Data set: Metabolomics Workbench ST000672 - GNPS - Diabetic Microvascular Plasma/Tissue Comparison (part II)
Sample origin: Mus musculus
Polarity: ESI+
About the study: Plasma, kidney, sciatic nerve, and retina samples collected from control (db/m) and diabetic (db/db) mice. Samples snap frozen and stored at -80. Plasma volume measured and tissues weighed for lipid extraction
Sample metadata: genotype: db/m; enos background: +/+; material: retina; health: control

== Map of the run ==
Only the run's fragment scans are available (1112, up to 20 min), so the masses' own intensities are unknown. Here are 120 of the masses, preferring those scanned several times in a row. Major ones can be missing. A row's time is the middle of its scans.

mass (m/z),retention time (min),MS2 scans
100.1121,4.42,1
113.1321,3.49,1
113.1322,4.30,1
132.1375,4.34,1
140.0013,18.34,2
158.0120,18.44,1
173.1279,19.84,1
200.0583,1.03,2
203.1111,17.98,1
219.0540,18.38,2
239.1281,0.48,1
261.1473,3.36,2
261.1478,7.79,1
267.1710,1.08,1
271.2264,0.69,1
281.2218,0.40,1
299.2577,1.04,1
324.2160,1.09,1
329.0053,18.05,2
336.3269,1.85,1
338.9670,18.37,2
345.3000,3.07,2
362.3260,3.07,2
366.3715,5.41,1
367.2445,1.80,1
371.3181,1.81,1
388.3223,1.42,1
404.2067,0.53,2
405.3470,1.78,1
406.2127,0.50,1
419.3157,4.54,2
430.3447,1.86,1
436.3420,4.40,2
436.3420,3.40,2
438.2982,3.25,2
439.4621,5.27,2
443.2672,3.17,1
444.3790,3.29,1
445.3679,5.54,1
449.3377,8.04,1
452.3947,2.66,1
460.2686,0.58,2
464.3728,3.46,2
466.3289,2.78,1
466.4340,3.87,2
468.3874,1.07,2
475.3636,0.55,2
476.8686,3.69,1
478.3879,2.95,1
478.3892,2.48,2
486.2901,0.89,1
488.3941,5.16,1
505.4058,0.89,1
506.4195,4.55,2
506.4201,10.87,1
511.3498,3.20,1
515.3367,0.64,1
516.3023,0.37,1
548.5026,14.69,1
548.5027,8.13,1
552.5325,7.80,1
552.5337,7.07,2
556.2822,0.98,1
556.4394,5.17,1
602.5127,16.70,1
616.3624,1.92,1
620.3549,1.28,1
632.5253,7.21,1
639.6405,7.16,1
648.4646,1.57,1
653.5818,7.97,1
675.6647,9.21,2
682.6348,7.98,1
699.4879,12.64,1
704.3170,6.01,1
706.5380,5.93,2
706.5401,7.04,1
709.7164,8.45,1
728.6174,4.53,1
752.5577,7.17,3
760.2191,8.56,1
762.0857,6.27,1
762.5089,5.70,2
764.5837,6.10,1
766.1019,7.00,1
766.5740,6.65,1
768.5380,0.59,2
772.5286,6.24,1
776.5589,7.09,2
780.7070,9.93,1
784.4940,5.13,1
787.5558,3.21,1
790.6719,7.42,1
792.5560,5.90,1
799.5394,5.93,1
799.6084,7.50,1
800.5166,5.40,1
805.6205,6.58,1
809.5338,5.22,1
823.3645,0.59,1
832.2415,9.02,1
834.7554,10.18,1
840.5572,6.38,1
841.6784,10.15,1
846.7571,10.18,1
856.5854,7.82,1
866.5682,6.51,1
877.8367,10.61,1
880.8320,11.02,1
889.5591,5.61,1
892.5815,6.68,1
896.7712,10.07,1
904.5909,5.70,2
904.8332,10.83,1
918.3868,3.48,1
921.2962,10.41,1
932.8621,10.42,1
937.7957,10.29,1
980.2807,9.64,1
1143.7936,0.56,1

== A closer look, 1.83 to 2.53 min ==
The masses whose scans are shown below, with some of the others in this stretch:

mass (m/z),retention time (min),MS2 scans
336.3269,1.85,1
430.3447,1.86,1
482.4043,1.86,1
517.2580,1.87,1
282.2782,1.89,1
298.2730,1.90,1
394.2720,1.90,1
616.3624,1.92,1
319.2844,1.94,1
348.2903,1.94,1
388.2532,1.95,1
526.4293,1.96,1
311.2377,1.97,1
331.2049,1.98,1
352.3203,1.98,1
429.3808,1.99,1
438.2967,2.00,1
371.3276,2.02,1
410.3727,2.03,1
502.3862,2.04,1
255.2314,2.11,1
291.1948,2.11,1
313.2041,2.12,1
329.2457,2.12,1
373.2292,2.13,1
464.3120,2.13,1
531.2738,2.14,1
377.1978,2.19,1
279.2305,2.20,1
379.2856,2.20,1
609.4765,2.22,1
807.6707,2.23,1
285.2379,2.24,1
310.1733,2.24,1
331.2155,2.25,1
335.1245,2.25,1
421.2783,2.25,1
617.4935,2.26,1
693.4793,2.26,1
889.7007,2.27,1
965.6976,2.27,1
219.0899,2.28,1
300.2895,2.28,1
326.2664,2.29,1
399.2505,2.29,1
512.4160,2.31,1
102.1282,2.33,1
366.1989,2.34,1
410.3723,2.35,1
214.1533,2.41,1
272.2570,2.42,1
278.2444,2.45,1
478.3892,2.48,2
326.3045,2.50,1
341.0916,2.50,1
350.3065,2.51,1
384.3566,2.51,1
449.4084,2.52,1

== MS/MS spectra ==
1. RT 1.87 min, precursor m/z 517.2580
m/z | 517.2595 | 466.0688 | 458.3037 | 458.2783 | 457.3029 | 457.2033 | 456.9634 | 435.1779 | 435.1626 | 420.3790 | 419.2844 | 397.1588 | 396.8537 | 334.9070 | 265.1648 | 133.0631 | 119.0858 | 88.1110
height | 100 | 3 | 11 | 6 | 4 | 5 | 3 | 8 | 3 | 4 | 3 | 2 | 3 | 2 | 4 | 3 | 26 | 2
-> By mass alone: 119.0858 C9H11+, 88.1110 C5H14N+.

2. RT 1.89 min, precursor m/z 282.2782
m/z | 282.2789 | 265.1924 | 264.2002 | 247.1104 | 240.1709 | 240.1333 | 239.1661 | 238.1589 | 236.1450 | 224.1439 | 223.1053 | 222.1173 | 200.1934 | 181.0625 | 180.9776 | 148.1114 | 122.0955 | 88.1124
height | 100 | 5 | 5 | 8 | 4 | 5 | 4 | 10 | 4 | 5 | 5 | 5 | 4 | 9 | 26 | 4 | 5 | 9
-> Tentative composition C18H36NO+.

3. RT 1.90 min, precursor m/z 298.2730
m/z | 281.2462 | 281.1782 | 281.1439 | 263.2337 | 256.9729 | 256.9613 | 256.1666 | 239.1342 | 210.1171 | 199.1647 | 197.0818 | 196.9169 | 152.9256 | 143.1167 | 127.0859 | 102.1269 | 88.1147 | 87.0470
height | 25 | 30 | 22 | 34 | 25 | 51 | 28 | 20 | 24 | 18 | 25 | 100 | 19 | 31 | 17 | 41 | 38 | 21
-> Tentative composition C18H36NO2+.

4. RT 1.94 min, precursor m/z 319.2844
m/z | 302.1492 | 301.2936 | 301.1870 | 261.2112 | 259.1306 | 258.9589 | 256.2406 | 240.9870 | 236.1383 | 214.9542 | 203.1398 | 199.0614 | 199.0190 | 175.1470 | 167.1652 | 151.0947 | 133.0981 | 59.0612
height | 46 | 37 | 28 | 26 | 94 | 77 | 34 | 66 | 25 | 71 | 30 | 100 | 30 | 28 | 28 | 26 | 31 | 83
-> By mass alone: 59.0612 C2H7N2+.

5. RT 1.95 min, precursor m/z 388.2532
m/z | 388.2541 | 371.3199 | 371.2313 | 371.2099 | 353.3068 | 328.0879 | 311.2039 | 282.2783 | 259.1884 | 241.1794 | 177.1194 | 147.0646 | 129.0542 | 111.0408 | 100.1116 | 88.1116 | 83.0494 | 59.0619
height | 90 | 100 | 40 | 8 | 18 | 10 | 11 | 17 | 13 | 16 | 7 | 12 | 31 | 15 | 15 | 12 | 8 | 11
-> By mass alone: 100.1116 C6H14N+, 88.1116 C5H14N+.

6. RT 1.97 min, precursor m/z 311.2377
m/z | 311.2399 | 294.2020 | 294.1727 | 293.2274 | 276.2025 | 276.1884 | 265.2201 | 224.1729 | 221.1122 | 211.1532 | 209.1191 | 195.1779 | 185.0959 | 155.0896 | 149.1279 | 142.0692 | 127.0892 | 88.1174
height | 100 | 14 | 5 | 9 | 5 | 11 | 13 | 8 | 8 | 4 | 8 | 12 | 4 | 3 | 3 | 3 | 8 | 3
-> Losses from the precursor: H2O to 293.2274. By mass alone: 149.1279 C6H17N2O2+.

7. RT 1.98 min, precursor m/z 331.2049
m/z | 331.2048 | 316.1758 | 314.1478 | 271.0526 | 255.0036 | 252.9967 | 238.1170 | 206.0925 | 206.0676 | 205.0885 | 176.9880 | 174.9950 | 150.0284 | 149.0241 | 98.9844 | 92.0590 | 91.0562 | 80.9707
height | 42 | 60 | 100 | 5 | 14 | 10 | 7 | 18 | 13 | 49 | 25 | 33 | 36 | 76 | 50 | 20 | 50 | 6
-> Tentative composition C24H27O+. This ion alone may not settle the call. Much of the strong signal is not assigned to this ion.

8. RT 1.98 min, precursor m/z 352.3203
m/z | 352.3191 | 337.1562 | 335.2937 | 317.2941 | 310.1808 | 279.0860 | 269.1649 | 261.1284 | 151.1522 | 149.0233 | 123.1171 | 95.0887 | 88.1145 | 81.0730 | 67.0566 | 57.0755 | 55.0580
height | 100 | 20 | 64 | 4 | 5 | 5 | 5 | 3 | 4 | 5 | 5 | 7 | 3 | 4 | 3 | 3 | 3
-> Tentative composition C22H42NO2+. Estimated probability 0.86.
Peak assignments: 123.1171 = C9H15+ | 335.2937 = C22H39O2+ (NH3 lost) | 352.3191 = C22H42NO2+ (precursor)

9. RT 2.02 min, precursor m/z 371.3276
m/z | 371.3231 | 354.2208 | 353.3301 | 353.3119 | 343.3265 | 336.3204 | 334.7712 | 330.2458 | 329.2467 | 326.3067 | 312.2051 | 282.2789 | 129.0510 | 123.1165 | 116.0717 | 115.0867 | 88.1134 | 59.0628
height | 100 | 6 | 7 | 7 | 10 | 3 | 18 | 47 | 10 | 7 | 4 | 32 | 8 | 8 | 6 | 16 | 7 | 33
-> Losses from the precursor: CH3NO to 326.3067. By mass alone: 123.1165 C9H15+, 116.0717 C5H10NO2+, 115.0867 C5H11N2O+.

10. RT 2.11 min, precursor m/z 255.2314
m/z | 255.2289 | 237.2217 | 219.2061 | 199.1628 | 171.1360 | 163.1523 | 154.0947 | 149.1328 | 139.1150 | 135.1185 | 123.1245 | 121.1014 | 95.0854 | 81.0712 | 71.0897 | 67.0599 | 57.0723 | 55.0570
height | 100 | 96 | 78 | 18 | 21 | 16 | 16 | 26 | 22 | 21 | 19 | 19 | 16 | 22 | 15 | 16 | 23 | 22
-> Losses from the precursor: H2O to 237.2217. By mass alone: 95.0854 C7H11+.

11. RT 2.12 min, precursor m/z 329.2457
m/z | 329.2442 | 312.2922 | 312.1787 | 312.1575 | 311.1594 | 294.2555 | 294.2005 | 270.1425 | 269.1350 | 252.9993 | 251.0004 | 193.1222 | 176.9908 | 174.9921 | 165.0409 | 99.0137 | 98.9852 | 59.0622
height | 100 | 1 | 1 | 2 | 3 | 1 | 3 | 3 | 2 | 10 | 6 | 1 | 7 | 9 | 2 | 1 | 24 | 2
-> Ion formula C20H34NaO2+; adduct and structure open. This ion alone may not settle the call.

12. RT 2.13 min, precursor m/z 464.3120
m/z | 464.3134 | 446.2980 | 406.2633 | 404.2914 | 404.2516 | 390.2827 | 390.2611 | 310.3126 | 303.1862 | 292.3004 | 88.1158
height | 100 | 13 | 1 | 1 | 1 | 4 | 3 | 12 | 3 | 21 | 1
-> Likely the lipid LPE O-18:2 (C23H46NO6P, [M+H]+). A better scan would help confirm this. Estimated probability 0.76.
Peak assignments: 292.3004 = C20H38N+ | 310.3126 = C20H40NO+ | 404.2914 = C21H43NO4P+ (C2H4O2 lost) | 464.3134 = C23H47NO6P+ (precursor)

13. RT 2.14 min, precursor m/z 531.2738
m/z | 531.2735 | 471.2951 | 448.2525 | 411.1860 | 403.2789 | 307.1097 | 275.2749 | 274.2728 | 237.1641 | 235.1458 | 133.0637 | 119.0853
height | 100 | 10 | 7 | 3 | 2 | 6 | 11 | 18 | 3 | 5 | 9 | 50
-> By mass alone: 119.0853 C9H11+. Formula candidates: C25H43N2O8S+ 0.08.

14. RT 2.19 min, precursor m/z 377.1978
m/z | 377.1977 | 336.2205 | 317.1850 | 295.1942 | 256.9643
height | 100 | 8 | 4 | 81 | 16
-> Formula candidates: C20H30N2O3P+ 0.09.

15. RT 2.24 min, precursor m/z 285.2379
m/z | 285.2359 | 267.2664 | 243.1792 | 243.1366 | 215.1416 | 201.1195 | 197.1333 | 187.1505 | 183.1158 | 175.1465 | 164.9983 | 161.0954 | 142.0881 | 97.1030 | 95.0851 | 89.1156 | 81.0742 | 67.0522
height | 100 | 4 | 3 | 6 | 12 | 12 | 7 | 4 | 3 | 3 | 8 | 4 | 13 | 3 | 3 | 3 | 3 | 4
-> Unknown.

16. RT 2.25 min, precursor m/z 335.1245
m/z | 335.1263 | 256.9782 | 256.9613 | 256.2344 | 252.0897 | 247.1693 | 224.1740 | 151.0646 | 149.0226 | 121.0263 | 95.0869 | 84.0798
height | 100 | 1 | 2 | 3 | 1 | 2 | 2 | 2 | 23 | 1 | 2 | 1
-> [M+Na]+ of C19H20O4; probably Benzyl butyl phthalate, CCCCOC(=O)c1ccccc1C(=O)OCc1ccccc1 or a near isomer. Estimated probability 0.80. Class: Benzene and substituted derivatives. This ion alone may not settle the call.
Peak assignments: 121.0263 = C5H6NaO2+ | 149.0226 = C8H5O3+ | 335.1263 = C19H20NaO4+ (precursor)

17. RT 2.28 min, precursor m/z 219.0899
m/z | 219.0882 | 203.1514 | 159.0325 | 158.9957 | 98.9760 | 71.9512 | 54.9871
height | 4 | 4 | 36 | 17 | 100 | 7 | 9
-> Reads as metal adduct ion. Estimated probability 0.71.

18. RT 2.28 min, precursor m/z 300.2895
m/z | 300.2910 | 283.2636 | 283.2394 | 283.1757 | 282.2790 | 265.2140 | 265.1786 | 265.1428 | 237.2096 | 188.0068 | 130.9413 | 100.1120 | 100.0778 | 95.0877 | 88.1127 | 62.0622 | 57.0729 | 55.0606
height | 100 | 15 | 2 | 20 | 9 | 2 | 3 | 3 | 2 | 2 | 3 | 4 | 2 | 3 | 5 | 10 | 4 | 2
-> Tentatively Palmitoylethanolamide, CCCCCCCCCCCCCCCC(=O)NCCO or a related isomer (C18H37NO2, [M+H]+).

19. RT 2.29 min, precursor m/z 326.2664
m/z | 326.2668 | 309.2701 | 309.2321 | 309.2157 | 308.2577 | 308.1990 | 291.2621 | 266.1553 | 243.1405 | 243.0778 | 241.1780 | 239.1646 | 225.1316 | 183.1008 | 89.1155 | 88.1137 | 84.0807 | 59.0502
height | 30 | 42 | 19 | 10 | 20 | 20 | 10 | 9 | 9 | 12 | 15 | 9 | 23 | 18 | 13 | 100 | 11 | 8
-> Tentative composition C19H36NO3+. A better scan would help confirm this.

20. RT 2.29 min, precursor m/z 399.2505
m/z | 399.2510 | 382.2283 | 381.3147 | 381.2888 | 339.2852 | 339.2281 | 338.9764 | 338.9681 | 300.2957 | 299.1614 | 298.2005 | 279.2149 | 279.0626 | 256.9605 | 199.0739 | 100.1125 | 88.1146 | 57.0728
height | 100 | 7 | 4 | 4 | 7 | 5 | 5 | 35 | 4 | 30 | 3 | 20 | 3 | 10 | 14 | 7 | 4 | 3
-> Tentative composition C18H40O7P+.

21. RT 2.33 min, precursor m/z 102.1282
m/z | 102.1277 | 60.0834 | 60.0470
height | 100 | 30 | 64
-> Tentative composition C6H16N+.

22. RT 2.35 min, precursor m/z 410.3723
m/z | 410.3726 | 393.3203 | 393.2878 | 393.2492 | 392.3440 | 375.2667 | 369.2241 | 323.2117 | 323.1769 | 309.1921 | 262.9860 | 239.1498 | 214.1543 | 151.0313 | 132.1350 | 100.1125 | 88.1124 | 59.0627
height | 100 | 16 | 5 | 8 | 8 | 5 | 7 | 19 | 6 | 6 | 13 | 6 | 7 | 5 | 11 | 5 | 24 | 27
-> By mass alone: 100.1125 C6H14N+, 88.1124 C5H14N+.

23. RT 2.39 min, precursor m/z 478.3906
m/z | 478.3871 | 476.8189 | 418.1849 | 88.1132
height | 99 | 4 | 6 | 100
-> Ion formula C29H52NO4+; adduct and structure open. A better scan would help confirm this.

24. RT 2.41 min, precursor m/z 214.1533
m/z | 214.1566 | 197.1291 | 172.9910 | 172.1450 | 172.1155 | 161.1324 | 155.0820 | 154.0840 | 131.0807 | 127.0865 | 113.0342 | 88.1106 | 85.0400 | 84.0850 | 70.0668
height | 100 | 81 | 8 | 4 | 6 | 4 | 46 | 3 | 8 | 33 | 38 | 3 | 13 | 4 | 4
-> Tentative composition C10H20N3O2+. Estimated probability 0.74.
Peak assignments: 85.0400 = C3H5N2O+ | 113.0342 = C4H5N2O2+ | 127.0865 = C6H11N2O+ (C4H9NO lost) | 131.0807 = C5H11N2O2+ (C5H9N lost) | 155.0820 = C7H11N2O2+ (C3H9N lost) | 172.1450 = C8H18N3O+ (C2H2O lost) | 197.1291 = C10H17N2O2+ (NH3 lost) | 214.1566 = C10H20N3O2+ (precursor)

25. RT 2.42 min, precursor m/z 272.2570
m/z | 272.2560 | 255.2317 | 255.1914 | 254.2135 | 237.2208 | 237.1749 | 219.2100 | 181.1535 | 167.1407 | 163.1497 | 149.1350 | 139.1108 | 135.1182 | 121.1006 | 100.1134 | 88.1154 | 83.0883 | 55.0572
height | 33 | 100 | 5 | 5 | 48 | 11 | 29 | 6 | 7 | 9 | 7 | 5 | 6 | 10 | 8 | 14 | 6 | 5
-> Losses from the precursor: NH3 to 255.2317, H2O + NH3 to 237.2208. Formula candidates: C16H34NO2+ 0.71. Top candidate: [M+H]+ of C16H33NO2. Under C16H34NO2+: peaks explained: 255.2317 C16H31O2+, 237.2208 C16H29O+, 219.2100 C16H27+, 139.1108 C9H15O+, 121.1006 C9H13+.

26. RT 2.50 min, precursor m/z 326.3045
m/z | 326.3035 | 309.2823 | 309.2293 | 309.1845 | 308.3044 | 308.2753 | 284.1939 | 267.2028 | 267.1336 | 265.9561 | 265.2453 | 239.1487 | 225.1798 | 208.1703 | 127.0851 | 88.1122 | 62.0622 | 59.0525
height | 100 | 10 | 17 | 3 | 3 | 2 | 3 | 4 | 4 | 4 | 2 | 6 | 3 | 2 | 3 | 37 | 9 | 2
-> C20H40NO2+; most likely C20H39NO2 as [M+H]+. No structure assigned.

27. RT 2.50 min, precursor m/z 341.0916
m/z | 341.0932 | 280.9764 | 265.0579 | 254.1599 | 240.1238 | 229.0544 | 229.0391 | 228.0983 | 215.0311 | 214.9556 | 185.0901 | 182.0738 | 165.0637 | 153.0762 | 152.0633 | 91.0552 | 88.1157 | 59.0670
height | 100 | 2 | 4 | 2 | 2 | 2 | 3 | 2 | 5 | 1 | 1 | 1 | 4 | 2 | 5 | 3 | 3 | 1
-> Tentative composition C19H18O4P+.

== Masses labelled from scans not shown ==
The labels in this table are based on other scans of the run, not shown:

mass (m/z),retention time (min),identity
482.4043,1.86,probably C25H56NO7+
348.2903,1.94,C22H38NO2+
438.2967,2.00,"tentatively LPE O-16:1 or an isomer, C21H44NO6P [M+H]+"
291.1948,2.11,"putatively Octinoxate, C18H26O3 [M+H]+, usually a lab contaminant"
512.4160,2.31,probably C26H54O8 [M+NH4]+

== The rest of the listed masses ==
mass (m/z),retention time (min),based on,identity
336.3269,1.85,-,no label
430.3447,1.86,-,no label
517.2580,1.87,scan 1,no label
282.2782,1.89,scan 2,tentatively C18H36NO+
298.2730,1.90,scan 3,tentatively C18H36NO2+
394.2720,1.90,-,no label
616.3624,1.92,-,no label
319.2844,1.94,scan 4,no label
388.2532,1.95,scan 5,no label
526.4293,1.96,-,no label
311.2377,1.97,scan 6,no label
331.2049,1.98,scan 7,tentatively C24H27O+ (the spectrum may be mixed)
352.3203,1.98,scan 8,tentatively C22H42NO2+
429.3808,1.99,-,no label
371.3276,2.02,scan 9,no label
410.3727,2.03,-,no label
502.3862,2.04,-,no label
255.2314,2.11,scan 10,no label
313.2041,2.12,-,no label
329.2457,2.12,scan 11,probably C20H34NaO2+
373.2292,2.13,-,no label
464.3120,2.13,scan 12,"likely LPE O-18:2, C23H46NO6P [M+H]+"
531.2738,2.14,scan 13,no label
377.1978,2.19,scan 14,no label
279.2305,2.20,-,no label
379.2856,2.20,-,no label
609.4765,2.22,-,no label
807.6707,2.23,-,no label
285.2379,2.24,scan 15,no label
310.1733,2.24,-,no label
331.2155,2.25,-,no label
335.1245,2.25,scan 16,"likely Benzyl butyl phthalate or an isomer, C19H20O4 [M+Na]+, usually a lab contaminant"
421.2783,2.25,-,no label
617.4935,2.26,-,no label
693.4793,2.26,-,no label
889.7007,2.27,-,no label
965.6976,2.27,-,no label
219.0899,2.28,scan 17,probably a metal adduct ion
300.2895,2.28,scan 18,"tentatively Palmitoylethanolamide or an isomer, C18H37NO2 [M+H]+"
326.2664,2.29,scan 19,tentatively C19H36NO3+
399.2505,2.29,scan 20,tentatively C18H40O7P+
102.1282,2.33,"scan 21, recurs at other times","tentatively C6H16N+ (perhaps background, or a peak's tail)"
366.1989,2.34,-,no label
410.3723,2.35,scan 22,no label
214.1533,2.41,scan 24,tentatively C10H20N3O2+
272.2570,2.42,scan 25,no label
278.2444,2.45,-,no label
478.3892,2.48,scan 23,probably C29H52NO4+
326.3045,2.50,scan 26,probably C20H39NO2 [M+H]+
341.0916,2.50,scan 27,tentatively C19H18O4P+
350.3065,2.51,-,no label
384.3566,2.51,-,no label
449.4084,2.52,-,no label